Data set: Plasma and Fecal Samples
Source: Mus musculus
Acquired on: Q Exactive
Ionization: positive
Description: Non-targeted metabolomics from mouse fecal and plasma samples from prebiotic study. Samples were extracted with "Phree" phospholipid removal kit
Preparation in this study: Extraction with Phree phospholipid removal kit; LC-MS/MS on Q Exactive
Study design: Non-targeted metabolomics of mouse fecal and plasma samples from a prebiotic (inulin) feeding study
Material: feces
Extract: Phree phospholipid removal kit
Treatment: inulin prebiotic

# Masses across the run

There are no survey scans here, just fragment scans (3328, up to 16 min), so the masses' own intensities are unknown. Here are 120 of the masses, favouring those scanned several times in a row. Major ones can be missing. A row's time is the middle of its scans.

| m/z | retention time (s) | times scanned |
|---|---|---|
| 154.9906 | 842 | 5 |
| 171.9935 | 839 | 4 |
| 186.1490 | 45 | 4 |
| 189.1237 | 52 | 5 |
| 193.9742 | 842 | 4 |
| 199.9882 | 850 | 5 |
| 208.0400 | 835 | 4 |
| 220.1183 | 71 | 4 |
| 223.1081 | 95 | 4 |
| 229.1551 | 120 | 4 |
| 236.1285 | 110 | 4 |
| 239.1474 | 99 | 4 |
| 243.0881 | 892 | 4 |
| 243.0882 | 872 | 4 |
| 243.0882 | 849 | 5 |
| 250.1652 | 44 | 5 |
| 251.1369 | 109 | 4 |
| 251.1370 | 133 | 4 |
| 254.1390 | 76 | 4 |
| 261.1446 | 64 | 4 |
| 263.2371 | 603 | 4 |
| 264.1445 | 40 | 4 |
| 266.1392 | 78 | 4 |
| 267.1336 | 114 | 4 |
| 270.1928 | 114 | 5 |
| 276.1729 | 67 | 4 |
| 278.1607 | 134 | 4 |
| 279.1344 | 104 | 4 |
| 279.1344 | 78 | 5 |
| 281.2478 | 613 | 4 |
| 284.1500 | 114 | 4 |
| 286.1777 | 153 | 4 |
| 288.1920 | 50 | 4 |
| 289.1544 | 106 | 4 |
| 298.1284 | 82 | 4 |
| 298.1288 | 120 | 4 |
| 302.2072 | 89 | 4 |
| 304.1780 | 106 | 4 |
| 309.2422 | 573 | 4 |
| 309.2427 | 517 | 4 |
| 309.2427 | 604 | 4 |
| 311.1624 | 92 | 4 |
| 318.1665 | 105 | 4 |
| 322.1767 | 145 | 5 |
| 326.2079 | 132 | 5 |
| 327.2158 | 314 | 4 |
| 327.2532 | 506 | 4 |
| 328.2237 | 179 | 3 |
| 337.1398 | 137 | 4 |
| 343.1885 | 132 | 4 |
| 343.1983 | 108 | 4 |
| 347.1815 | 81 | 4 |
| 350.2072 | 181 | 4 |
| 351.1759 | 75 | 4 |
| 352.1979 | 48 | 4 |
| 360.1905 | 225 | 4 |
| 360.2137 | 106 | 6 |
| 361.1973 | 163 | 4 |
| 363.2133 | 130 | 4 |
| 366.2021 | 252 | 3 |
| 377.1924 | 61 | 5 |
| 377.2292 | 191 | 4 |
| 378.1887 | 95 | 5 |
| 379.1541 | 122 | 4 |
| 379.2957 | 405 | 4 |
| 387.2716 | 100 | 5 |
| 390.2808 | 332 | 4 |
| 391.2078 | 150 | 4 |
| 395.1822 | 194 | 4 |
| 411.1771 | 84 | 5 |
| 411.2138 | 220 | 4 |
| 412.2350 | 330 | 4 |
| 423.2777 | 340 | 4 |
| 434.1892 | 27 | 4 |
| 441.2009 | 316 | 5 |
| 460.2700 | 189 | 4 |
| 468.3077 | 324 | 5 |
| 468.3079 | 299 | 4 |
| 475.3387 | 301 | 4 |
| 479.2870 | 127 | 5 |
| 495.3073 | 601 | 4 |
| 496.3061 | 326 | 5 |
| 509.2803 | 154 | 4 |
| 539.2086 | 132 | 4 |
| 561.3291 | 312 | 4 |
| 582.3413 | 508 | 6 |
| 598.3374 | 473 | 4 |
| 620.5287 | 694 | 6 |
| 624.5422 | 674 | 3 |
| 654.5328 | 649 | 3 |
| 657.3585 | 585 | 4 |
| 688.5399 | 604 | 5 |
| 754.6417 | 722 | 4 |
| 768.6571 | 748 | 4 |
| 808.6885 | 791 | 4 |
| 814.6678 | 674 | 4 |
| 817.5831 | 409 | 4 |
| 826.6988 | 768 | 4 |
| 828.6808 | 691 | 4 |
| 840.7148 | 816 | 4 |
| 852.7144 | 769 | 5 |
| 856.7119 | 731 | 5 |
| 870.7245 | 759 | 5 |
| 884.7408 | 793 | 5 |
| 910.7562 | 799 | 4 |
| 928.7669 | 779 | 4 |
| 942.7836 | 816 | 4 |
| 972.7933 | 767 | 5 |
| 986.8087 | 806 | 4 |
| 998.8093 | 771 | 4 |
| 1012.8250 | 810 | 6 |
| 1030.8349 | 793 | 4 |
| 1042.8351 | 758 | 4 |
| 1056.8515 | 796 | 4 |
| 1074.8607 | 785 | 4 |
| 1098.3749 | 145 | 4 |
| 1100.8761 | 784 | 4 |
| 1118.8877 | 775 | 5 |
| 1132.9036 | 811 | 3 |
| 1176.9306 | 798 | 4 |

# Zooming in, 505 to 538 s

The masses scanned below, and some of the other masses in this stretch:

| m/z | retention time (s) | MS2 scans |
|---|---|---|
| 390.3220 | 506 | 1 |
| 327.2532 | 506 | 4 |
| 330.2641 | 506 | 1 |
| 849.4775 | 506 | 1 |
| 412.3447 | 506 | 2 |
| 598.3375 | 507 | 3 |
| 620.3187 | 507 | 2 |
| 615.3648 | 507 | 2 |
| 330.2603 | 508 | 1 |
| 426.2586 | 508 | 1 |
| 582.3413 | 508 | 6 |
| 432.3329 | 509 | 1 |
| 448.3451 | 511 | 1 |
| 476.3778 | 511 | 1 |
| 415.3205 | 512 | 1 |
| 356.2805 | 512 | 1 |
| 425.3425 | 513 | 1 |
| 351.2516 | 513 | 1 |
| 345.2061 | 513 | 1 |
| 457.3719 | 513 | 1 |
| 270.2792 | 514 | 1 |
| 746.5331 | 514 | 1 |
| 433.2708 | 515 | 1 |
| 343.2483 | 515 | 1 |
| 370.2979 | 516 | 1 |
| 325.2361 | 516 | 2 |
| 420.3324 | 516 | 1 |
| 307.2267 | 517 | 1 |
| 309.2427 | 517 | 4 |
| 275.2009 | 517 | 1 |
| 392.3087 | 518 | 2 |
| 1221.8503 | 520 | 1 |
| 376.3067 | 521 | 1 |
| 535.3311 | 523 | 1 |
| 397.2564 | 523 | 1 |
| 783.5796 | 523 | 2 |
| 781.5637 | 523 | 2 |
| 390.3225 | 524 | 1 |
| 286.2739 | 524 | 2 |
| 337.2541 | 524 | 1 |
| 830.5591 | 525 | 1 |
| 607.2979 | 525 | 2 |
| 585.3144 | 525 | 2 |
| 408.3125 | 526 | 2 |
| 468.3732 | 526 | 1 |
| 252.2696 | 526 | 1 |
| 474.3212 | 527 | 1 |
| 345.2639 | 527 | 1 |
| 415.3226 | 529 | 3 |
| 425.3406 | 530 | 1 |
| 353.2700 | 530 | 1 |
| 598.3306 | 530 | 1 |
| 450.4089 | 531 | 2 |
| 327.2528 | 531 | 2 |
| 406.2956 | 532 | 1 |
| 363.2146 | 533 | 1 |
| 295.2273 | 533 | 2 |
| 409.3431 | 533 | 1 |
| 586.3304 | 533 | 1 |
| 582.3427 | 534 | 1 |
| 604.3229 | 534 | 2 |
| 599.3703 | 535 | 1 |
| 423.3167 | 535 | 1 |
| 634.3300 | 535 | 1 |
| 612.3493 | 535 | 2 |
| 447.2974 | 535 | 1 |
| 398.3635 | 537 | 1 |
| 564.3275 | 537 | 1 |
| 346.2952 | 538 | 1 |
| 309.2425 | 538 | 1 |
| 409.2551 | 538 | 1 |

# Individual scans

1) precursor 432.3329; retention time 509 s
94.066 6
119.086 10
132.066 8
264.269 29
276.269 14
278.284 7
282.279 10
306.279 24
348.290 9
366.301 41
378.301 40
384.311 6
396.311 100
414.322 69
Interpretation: Likely formula C23H45NO6 ([M+H]+, ion C23H46NO6+). (p = 0.78).
Peak formulas, by exact mass:
414.322: C23H44NO5+
396.311: C23H42NO4+
384.311: C22H42NO4+
378.301: C23H40NO3+
366.301: C22H40NO3+
348.290: C22H38NO2+
306.279: C20H36NO+
282.279: C18H36NO+
278.284: C19H36N+
264.269: C18H34N+
132.066: C5H10NO3+
119.086: C9H11+
94.066: C6H8N+

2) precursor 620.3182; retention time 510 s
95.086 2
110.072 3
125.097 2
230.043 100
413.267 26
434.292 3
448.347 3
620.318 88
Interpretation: Candidate ion formulas, none certain: C31H46N3O10+, score 0.11.

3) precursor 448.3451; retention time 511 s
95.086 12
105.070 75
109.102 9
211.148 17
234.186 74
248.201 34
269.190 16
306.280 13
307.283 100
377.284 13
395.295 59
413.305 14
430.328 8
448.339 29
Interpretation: Fragments with one fitting formula: 109.102 C8H13+, 105.070 C8H9+, 95.086 C7H11+.

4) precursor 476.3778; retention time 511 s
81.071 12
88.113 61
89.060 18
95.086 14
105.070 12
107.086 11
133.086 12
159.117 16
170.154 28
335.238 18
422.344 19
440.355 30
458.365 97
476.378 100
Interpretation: Fragments with one fitting formula: 159.117 C12H15+, 133.086 C6H13O3+, 107.086 C8H11+, 105.070 C8H9+, 95.086 C7H11+, 89.060 C4H9O2+, 88.113 C5H14N+, 81.071 C6H9+.

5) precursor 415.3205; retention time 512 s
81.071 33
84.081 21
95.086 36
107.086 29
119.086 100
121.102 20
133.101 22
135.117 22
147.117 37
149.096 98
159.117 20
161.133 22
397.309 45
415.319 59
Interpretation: Mass differences fit H2O to 397.309. Fragments with one fitting formula: 161.133 C12H17+, 159.117 C12H15+, 149.096 C10H13O+, 147.117 C11H15+, 135.117 C10H15+, 133.101 C10H13+, 121.102 C9H13+, 119.086 C9H11+, 107.086 C8H11+, 95.086 C7H11+, 84.081 C5H10N+, 81.071 C6H9+.

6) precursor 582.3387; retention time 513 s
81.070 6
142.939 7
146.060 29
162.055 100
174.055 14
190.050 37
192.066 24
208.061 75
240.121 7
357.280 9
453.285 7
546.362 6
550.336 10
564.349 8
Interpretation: Candidate ion formulas, none certain: C29H48N3O9+, score 0.26. Fragments with one fitting formula: 81.070 C6H9+.

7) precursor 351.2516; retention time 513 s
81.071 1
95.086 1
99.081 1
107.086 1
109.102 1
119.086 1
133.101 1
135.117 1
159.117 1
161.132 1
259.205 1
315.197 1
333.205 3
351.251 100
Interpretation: Fragments with one fitting formula: 161.132 C12H17+, 159.117 C12H15+, 135.117 C10H15+, 133.101 C10H13+, 119.086 C9H11+, 109.102 C8H13+, 107.086 C8H11+, 99.081 C6H11O+, 95.086 C7H11+, 81.071 C6H9+.

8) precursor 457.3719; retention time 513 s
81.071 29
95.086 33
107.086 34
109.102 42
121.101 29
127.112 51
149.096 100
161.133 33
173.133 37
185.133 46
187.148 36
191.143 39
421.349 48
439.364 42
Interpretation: Fragments with one fitting formula: 173.133 C13H17+, 161.133 C12H17+, 149.096 C10H13O+, 127.112 C8H15O+, 121.101 C9H13+, 109.102 C8H13+, 107.086 C8H11+, 95.086 C7H11+, 81.071 C6H9+.

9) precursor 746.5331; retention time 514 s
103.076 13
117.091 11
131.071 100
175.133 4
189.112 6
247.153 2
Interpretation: Candidate ion formulas, none certain: C40H77NO9P+, score 0.80. If right, neutral C40H76NO9P, [M+H]+. Assuming C40H77NO9P+: peaks explained: 189.112 C9H17O4+, 175.133 C9H19O3+, 131.071 C6H11O3+, 117.091 C6H13O2+, 103.076 C5H11O2+.

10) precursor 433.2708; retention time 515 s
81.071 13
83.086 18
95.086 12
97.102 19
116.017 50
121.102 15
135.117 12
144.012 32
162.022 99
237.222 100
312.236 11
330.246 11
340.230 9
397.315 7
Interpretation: Tentative composition C21H41N2O5S+. (p = 0.69).
Peak formulas, by exact mass:
340.230: C19H34NO2S+
330.246: C18H36NO2S+
312.236: C18H34NOS+
237.222: C16H29O+
162.022: C5H8NO3S+
144.012: C5H6NO2S+
135.117: C10H15+
121.102: C9H13+
116.017: C4H6NOS+
97.102: C7H13+
95.086: C7H11+
83.086: C6H11+
81.071: C6H9+
Candidates for C21H40N2O5S [M+H]+, with the chance of each:
CCCCCCCCCCCCCC(O)CC(=O)NC(CS)C(=O)NCC(=O)O (in silico) (0.18)
something else (0.82)

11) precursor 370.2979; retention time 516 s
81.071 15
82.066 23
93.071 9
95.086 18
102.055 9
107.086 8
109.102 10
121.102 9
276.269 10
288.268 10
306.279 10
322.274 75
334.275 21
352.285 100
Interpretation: Tentative composition C21H40NO4+. (p = 0.79).
Peak formulas, by exact mass:
352.285: C21H38NO3+
334.275: C21H36NO2+
322.274: C20H36NO2+
306.279: C20H36NO+
288.268: C20H34N+
276.269: C19H34N+
121.102: C9H13+
109.102: C8H13+
107.086: C8H11+
102.055: C4H8NO2+
95.086: C7H11+
93.071: C7H9+
82.066: C5H8N+
81.071: C6H9+

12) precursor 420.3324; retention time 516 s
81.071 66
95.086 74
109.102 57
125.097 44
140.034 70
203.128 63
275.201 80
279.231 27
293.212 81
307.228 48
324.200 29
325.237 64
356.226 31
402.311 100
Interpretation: Fragments with one fitting formula: 140.034 C6H6NO3+, 125.097 C8H13O+, 109.102 C8H13+, 95.086 C7H11+, 81.071 C6H9+.

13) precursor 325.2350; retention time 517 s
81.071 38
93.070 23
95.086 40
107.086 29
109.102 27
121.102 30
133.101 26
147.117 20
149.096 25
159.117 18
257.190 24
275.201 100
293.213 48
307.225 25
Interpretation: Mass differences fit H2O to 307.225. Fragments with one fitting formula: 121.102 C9H13+, 109.102 C8H13+, 107.086 C8H11+, 95.086 C7H11+, 93.070 C7H9+, 81.071 C6H9+.

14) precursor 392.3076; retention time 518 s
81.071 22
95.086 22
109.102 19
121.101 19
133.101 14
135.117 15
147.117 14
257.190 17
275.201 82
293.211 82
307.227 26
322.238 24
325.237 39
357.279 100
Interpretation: Fragments with one fitting formula: 147.117 C11H15+, 135.117 C10H15+, 133.101 C10H13+, 121.101 C9H13+, 109.102 C8H13+, 95.086 C7H11+, 81.071 C6H9+.

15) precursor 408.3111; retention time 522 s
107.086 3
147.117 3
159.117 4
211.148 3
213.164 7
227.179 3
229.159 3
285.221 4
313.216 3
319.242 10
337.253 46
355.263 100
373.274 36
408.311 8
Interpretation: Likely formula C24H38O4 ([M+NH4]+, ion C24H42NO4+). (p = 0.93). Likely class: Steroids and steroid derivatives.
Peak formulas, by exact mass:
408.311: C24H42NO4+ precursor
373.274: C24H37O3+
355.263: C24H35O2+
337.253: C24H33O+
319.242: C24H31+
213.164: C16H21+
Candidates for C24H38O4 [M+NH4]+, with the chance of each:
12alpha-hydroxy-3-oxo-5beta-cholan-24-oate, CC(CCC(=O)O)C1CCC2C3CCC4CC(=O)CCC4(C)C3CC(O)C12C (0.28)
7alpha-hydroxy-3-oxo-5beta-cholan-24-oate, CC(CCC(=O)O)C1CCC2C3C(O)CC4CC(=O)CCC4(C)C3CCC12C (0.21)
CC(CCC(=O)O)C1CCC2C3CC(=O)C4CC(O)CCC4(C)C3CCC12C (0.03)
something else (0.48)

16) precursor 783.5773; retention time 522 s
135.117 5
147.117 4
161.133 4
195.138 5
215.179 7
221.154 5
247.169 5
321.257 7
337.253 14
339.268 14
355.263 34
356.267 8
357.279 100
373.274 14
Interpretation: [M+H]+ of C48H78O8; a weak lead is CC(CCC(=O)O)C1CCC2C3C(O)CC4CC(OC(=O)CCC(C)C5CCC6C7C(O)CC8CC(O)CCC8(C)C7CC(O)C56C)CCC4(C)C3CCC12C or something close to it. (p = 0.51).
Peak formulas, by exact mass:
373.274: C24H37O3+
357.279: C24H37O2+
355.263: C24H35O2+
339.268: C24H35O+
337.253: C24H33O+
321.257: C24H33+
247.169: C16H23O2+
221.154: C14H21O2+
215.179: C16H23+
195.138: C12H19O2+
161.133: C12H17+
147.117: C11H15+
135.117: C10H15+
Candidates for C48H78O8 [M+H]+, with the chance of each:
CC(CCC(=O)O)C1CCC2C3C(O)CC4CC(OC(=O)CCC(C)C5CCC6C7C(O)CC8CC(O)CCC8(C)C7CC(O)C56C)CCC4(C)C3CCC12C (0.21)
CC(CCC(=O)OC1CCC2(C)C(C1)CC(O)C1C2CC(O)C2(C)C(C(C)CCC(=O)O)CCC12)C1CCC2C3CCC4CC(O)CCC4(C)C3CC(O)C12C (0.10)
CC(CCC(=O)OC1CCC2(C)C(C1)CC(O)C1C2CC(O)C2(C)C(C(C)CCC(=O)O)CCC12)C1CCC2C3C(O)CC4CC(O)CCC4(C)C3CCC12C (0.07)
something else (0.62)

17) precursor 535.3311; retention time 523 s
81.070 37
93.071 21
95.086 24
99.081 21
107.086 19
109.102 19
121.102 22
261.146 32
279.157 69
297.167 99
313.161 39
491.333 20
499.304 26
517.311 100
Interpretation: Fragments with one fitting formula: 121.102 C9H13+, 109.102 C8H13+, 107.086 C8H11+, 99.081 C6H11O+, 95.086 C7H11+, 93.071 C7H9+, 81.070 C6H9+.

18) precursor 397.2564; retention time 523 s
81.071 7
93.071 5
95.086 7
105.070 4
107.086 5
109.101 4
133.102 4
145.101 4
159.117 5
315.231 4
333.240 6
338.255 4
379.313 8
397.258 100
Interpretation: Tentative composition C20H38NaO6+. This ion alone may not settle the call. (p = 0.51).
Peak formulas, by exact mass:
397.258: C20H38NaO6+ precursor
333.240: C19H34NaO3+
159.117: C12H15+
145.101: C11H13+
133.102: C10H13+
109.101: C8H13+
107.086: C8H11+
105.070: C8H9+
95.086: C7H11+
93.071: C7H9+
81.071: C6H9+

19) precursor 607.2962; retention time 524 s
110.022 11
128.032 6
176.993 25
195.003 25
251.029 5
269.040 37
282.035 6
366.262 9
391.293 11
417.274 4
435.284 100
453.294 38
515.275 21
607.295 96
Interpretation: Tentative composition C25H49N2NaO11P+. (p = 0.70).
Peak formulas, by exact mass:
607.295: C25H49N2NaO11P+ precursor
453.294: C22H42N2NaO6+
391.293: C21H40N2NaO3+
366.262: C19H37NNaO4+
176.993: C3H7NaO5P+
128.032: C3H7NNaO3+
110.022: C3H5NNaO2+

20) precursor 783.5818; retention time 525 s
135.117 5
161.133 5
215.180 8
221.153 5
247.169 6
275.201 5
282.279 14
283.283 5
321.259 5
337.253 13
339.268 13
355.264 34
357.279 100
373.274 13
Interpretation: Tentative composition C48H79O8+. (p = 0.58).
Peak formulas, by exact mass:
373.274: C24H37O3+
357.279: C24H37O2+
355.264: C24H35O2+
339.268: C24H35O+
337.253: C24H33O+
321.259: C24H33+
275.201: C18H27O2+
247.169: C16H23O2+
221.153: C14H21O2+
215.180: C16H23+
161.133: C12H17+
135.117: C10H15+
Candidates for C48H78O8 [M+H]+, with the chance of each:
CC(CCC(=O)O)C1CCC2C3C(O)CC4CC(OC(=O)CCC(C)C5CCC6C7C(O)CC8CC(O)CCC8(C)C7CC(O)C56C)CCC4(C)C3CCC12C (0.08)
CC(CCC(=O)OC1CCC2(C)C(C1)CC(O)C1C2CC(O)C2(C)C(C(C)CCC(=O)O)CCC12)C1CCC2C3CCC4CC(O)CCC4(C)C3CC(O)C12C (0.03)
something else (0.89)

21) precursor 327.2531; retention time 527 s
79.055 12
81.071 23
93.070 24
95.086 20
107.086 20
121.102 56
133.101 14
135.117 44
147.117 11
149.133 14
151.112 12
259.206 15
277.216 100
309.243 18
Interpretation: Likely formula C19H34O4 ([M+H]+, ion C19H35O4+). (p = 0.75).
Peak formulas, by exact mass:
309.243: C19H33O3+
277.216: C18H29O2+
259.206: C18H27O+
151.112: C10H15O+
149.133: C11H17+
147.117: C11H15+
135.117: C10H15+
133.101: C10H13+
121.102: C9H13+
107.086: C8H11+
95.086: C7H11+
93.070: C7H9+
81.071: C6H9+
79.055: C6H7+

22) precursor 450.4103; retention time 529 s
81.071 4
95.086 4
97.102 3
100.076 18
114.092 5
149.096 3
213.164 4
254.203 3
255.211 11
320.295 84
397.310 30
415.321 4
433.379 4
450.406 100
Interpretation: Fragments with one fitting formula: 114.092 C6H12NO+, 100.076 C5H10NO+.

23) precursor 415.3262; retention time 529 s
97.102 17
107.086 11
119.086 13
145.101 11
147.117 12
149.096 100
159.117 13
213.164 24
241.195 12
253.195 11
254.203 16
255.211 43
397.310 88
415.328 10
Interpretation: Fragments with one fitting formula: 159.117 C12H15+, 149.096 C10H13O+, 147.117 C11H15+, 145.101 C11H13+, 119.086 C9H11+, 107.086 C8H11+, 97.102 C7H13+.

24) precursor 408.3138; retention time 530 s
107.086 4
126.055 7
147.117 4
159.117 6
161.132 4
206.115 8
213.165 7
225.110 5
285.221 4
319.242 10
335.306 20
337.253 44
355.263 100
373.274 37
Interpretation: [M+NH4]+ of C24H38O4; a weak lead is 7alpha-hydroxy-3-oxo-5beta-cholan-24-oate, CC(CCC(=O)O)C1CCC2C3C(O)CC4CC(=O)CCC4(C)C3CCC12C or something close to it. (p = 0.66). Likely class: Steroids and steroid derivatives.
Peak formulas, by exact mass:
373.274: C24H37O3+
355.263: C24H35O2+
337.253: C24H33O+
319.242: C24H31+
213.165: C16H21+
159.117: C12H15+
147.117: C11H15+

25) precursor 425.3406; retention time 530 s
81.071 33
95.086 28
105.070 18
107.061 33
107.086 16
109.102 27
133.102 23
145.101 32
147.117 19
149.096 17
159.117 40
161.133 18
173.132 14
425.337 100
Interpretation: Fragments with one fitting formula: 173.132 C13H17+, 161.133 C12H17+, 159.117 C12H15+, 149.096 C10H13O+, 147.117 C11H15+, 145.101 C11H13+, 133.102 C10H13+, 109.102 C8H13+, 107.086 C8H11+, 107.061 C6H7N2+, 105.070 C8H9+, 95.086 C7H11+, 81.071 C6H9+.

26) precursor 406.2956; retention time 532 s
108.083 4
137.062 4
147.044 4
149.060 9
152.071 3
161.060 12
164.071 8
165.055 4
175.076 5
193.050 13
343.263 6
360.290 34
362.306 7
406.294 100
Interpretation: Likely formula C24H39NO4 ([M+H]+, ion C24H40NO4+). (p = 0.86).
Peak formulas, by exact mass:
406.294: C24H40NO4+ precursor
362.306: C23H40NO2+
360.290: C23H38NO2+
343.263: C23H35O2+
193.050: C10H9O4+
175.076: C11H11O2+
165.055: C9H9O3+
164.071: C9H10NO2+
161.060: C10H9O2+
152.071: C8H10NO2+
149.060: C9H9O2+
147.044: C9H7O2+

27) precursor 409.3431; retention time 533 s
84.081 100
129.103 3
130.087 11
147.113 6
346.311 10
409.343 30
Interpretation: Likely formula C24H44N2O3 ([M+H]+, ion C24H45N2O3+). (p = 0.99). Likely class: Carboxylic acids and derivatives.
Peak formulas, by exact mass:
409.343: C24H45N2O3+ precursor
346.311: C23H40NO+
147.113: C6H15N2O2+
130.087: C6H12NO2+
84.081: C5H10N+

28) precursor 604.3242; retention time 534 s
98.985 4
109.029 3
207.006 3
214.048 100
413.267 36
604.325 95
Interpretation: Likely formula C34H47NO7 ([M+Na]+, ion C34H47NNaO7+). A better scan would help confirm this. (p = 0.78).
Peak formulas, by exact mass:
604.325: C34H47NNaO7+ precursor
413.267: C24H38NaO4+
214.048: C10H9NNaO3+
Candidates for C34H47NO7 [M+Na]+, with the chance of each:
CC(CCC(=O)O)C1CCC2C3C(O)CC4CC(OC(=O)CC5C(=O)Nc6ccccc65)CCC4(C)C3CC(O)C12C (in silico) (0.14)
something else (0.86)

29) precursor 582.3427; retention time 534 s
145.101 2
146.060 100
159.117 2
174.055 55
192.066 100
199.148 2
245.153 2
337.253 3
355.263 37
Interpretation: Elutes with scan 28, and the two masses fit one molecule, C34H47NO7, as [M+Na]+ there and [M+H]+ here. That would make the ion C34H48NO7+.
Peak formulas, by exact mass:
355.263: C24H35O2+
192.066: C10H10NO3+
174.055: C10H8NO2+
146.060: C9H8NO+
Candidates for C34H47NO7 [M+H]+, with the chance of each:
CC(CCC(=O)O)C1CCC2C3C(O)CC4CC(OC(=O)CC5C(=O)Nc6ccccc65)CCC4(C)C3CC(O)C12C (in silico) (0.17)
something else (0.83)

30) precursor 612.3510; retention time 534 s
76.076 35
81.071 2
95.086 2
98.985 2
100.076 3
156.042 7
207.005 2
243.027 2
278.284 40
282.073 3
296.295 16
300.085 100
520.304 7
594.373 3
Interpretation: Candidate ion formulas, none certain: C28H55NO11P+, score 0.67; C33H51NNaO8+, score 0.19. If right, neutral C28H54NO11P, [M+H]+. Assuming C28H55NO11P+: assigned ions: 520.304 C25H47NO8P+, 300.085 C9H19NO8P+, 296.295 C19H38NO+, 278.284 C19H36N+, 156.042 C3H11NO4P+, 76.076 C3H10NO+.

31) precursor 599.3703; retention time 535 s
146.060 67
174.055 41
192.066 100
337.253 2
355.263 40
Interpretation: Likely formula C34H47NO7 ([M+NH4]+, ion C34H51N2O7+). (p = 0.98). Likely class: Steroids and steroid derivatives.
Peak formulas, by exact mass:
355.263: C24H35O2+
192.066: C10H10NO3+
174.055: C10H8NO2+
146.060: C9H8NO+
Candidates for C34H47NO7 [M+NH4]+, with the chance of each:
CC(CCC(=O)O)C1CCC2C3C(O)CC4CC(OC(=O)CC5C(=O)Nc6ccccc65)CCC4(C)C3CC(O)C12C (in silico) (0.15)
something else (0.85)

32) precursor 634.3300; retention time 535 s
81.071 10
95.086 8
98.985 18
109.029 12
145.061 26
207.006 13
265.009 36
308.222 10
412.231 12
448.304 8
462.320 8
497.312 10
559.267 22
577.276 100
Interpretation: Fragments with one fitting formula: 145.061 C5H9N2O3+, 109.029 C6H5O2+, 95.086 C7H11+, 81.071 C6H9+.

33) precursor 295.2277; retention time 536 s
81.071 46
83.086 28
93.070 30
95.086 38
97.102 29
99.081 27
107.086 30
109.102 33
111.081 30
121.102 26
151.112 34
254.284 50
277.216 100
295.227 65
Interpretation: Fragments with one fitting formula: 121.102 C9H13+, 111.081 C7H11O+, 109.102 C8H13+, 107.086 C8H11+, 99.081 C6H11O+, 97.102 C7H13+, 95.086 C7H11+, 93.070 C7H9+, 83.086 C6H11+, 81.071 C6H9+.

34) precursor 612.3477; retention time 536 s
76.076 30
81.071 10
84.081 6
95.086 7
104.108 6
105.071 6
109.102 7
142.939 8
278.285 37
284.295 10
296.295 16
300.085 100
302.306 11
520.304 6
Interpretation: Fragments with one fitting formula: 109.102 C8H13+, 105.071 C8H9+, 104.108 C5H14NO+, 95.086 C7H11+, 84.081 C5H10N+, 81.071 C6H9+, 76.076 C3H10NO+.

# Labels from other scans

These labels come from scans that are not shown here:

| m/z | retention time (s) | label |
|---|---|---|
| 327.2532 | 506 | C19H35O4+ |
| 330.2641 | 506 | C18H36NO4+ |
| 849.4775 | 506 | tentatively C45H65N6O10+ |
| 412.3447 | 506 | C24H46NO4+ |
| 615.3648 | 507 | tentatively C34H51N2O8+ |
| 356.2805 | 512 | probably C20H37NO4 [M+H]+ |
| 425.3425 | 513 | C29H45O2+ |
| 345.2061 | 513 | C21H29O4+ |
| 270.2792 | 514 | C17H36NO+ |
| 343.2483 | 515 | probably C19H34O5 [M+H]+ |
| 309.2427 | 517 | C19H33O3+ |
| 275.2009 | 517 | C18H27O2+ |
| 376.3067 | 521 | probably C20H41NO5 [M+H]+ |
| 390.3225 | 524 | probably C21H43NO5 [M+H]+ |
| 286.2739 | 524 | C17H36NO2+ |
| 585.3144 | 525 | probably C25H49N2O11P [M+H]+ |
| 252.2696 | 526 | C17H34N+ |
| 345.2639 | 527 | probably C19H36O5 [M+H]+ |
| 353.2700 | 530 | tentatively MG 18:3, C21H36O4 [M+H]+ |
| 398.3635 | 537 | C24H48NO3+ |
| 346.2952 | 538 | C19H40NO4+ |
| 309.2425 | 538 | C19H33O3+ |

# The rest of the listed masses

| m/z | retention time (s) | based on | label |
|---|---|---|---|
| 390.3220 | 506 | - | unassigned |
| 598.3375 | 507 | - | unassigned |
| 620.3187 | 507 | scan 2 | unassigned |
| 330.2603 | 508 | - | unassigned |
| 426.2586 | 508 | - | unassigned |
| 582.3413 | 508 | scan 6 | unassigned |
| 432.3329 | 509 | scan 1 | probably C23H45NO6 [M+H]+ |
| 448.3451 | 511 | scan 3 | unassigned |
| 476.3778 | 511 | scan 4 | unassigned |
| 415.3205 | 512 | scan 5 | unassigned |
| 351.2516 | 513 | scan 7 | unassigned |
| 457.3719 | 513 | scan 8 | unassigned |
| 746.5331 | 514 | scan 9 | unassigned |
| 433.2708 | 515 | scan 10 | tentatively C21H41N2O5S+ |
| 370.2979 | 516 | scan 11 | tentatively C21H40NO4+ |
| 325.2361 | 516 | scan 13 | unassigned |
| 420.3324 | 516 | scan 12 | unassigned |
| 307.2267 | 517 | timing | probably [M+H-2H2O]+ of the molecule that gives 343.2483 (C19H34O5) |
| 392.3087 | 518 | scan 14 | unassigned |
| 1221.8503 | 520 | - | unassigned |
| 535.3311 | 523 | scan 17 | unassigned |
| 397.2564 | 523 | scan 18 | tentatively C20H38NaO6+ |
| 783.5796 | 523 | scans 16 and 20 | tentatively CC(CCC(=O)O)C1CCC2C3C(O)CC4CC(OC(=O)CCC(C)C5CCC6C7C(O)CC8CC(O)CCC8(C)C7CC(O)C56C)CCC4(C)C3CCC12C or an isomer, C48H78O8 [M+H]+ |
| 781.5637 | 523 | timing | probably [2M+H]+ of the molecule that gives 408.3125 (tentatively 7alpha-hydroxy-3-oxo-5beta-cholan-24-oate or an isomer) |
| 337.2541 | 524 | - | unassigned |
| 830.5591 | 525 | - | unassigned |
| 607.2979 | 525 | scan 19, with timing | probably [M+Na]+ of the molecule that gives 585.3144 (C25H49N2O11P) |
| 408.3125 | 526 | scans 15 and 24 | tentatively 7alpha-hydroxy-3-oxo-5beta-cholan-24-oate or an isomer, C24H38O4 [M+NH4]+ |
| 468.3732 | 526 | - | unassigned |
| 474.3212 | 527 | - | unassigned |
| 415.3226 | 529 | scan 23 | unassigned |
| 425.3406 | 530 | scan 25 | unassigned |
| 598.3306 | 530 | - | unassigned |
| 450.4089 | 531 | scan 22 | unassigned |
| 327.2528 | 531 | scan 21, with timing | probably [M+H-H2O]+ of the molecule that gives 345.2639 (C19H36O5) |
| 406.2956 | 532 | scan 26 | probably C24H39NO4 [M+H]+ |
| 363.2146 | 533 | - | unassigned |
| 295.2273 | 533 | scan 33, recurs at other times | unassigned (perhaps background, or a peak's tail) |
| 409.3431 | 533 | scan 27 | probably C24H44N2O3 [M+H]+ |
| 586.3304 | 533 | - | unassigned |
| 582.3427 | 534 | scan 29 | probably C34H47NO7 [M+H]+ |
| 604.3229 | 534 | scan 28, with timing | probably [M+Na]+ of the molecule that gives 582.3427 (C34H47NO7) |
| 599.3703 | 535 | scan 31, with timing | probably [M+NH4]+ of the molecule that gives 582.3427 (C34H47NO7) |
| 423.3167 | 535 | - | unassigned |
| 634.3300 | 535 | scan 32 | unassigned |
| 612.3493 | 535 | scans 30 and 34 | unassigned |
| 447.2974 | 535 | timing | probably [M+K]+ of the molecule that gives 409.3431 (C24H44N2O3) |
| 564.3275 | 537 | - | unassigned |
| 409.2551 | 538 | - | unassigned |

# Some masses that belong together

- At 515 s, 2 masses probably come from one molecule, C19H34O5: 343.2483 [M+H]+ and 307.2267 [M+H-2H2O]+.
- At 525 s, 2 masses probably come from one molecule, C25H49N2O11P: 585.3144 [M+H]+ and 607.2979 [M+Na]+.
- At 526 s, 2 masses probably come from one molecule, tentatively 7alpha-hydroxy-3-oxo-5beta-cholan-24-oate or an isomer (C24H38O4): 408.3125 [M+NH4]+ and 781.5637 [2M+H]+.
- At 527 s, 2 masses probably come from one molecule, C19H36O5: 345.2639 [M+H]+ and 327.2528 [M+H-H2O]+.
- At 533 s, 2 masses probably come from one molecule, C24H44N2O3: 409.3431 [M+H]+ and 447.2974 [M+K]+.
- At 534 s, 3 masses probably come from one molecule, C34H47NO7: 582.3427 [M+H]+, 604.3229 [M+Na]+ and 599.3703 [M+NH4]+.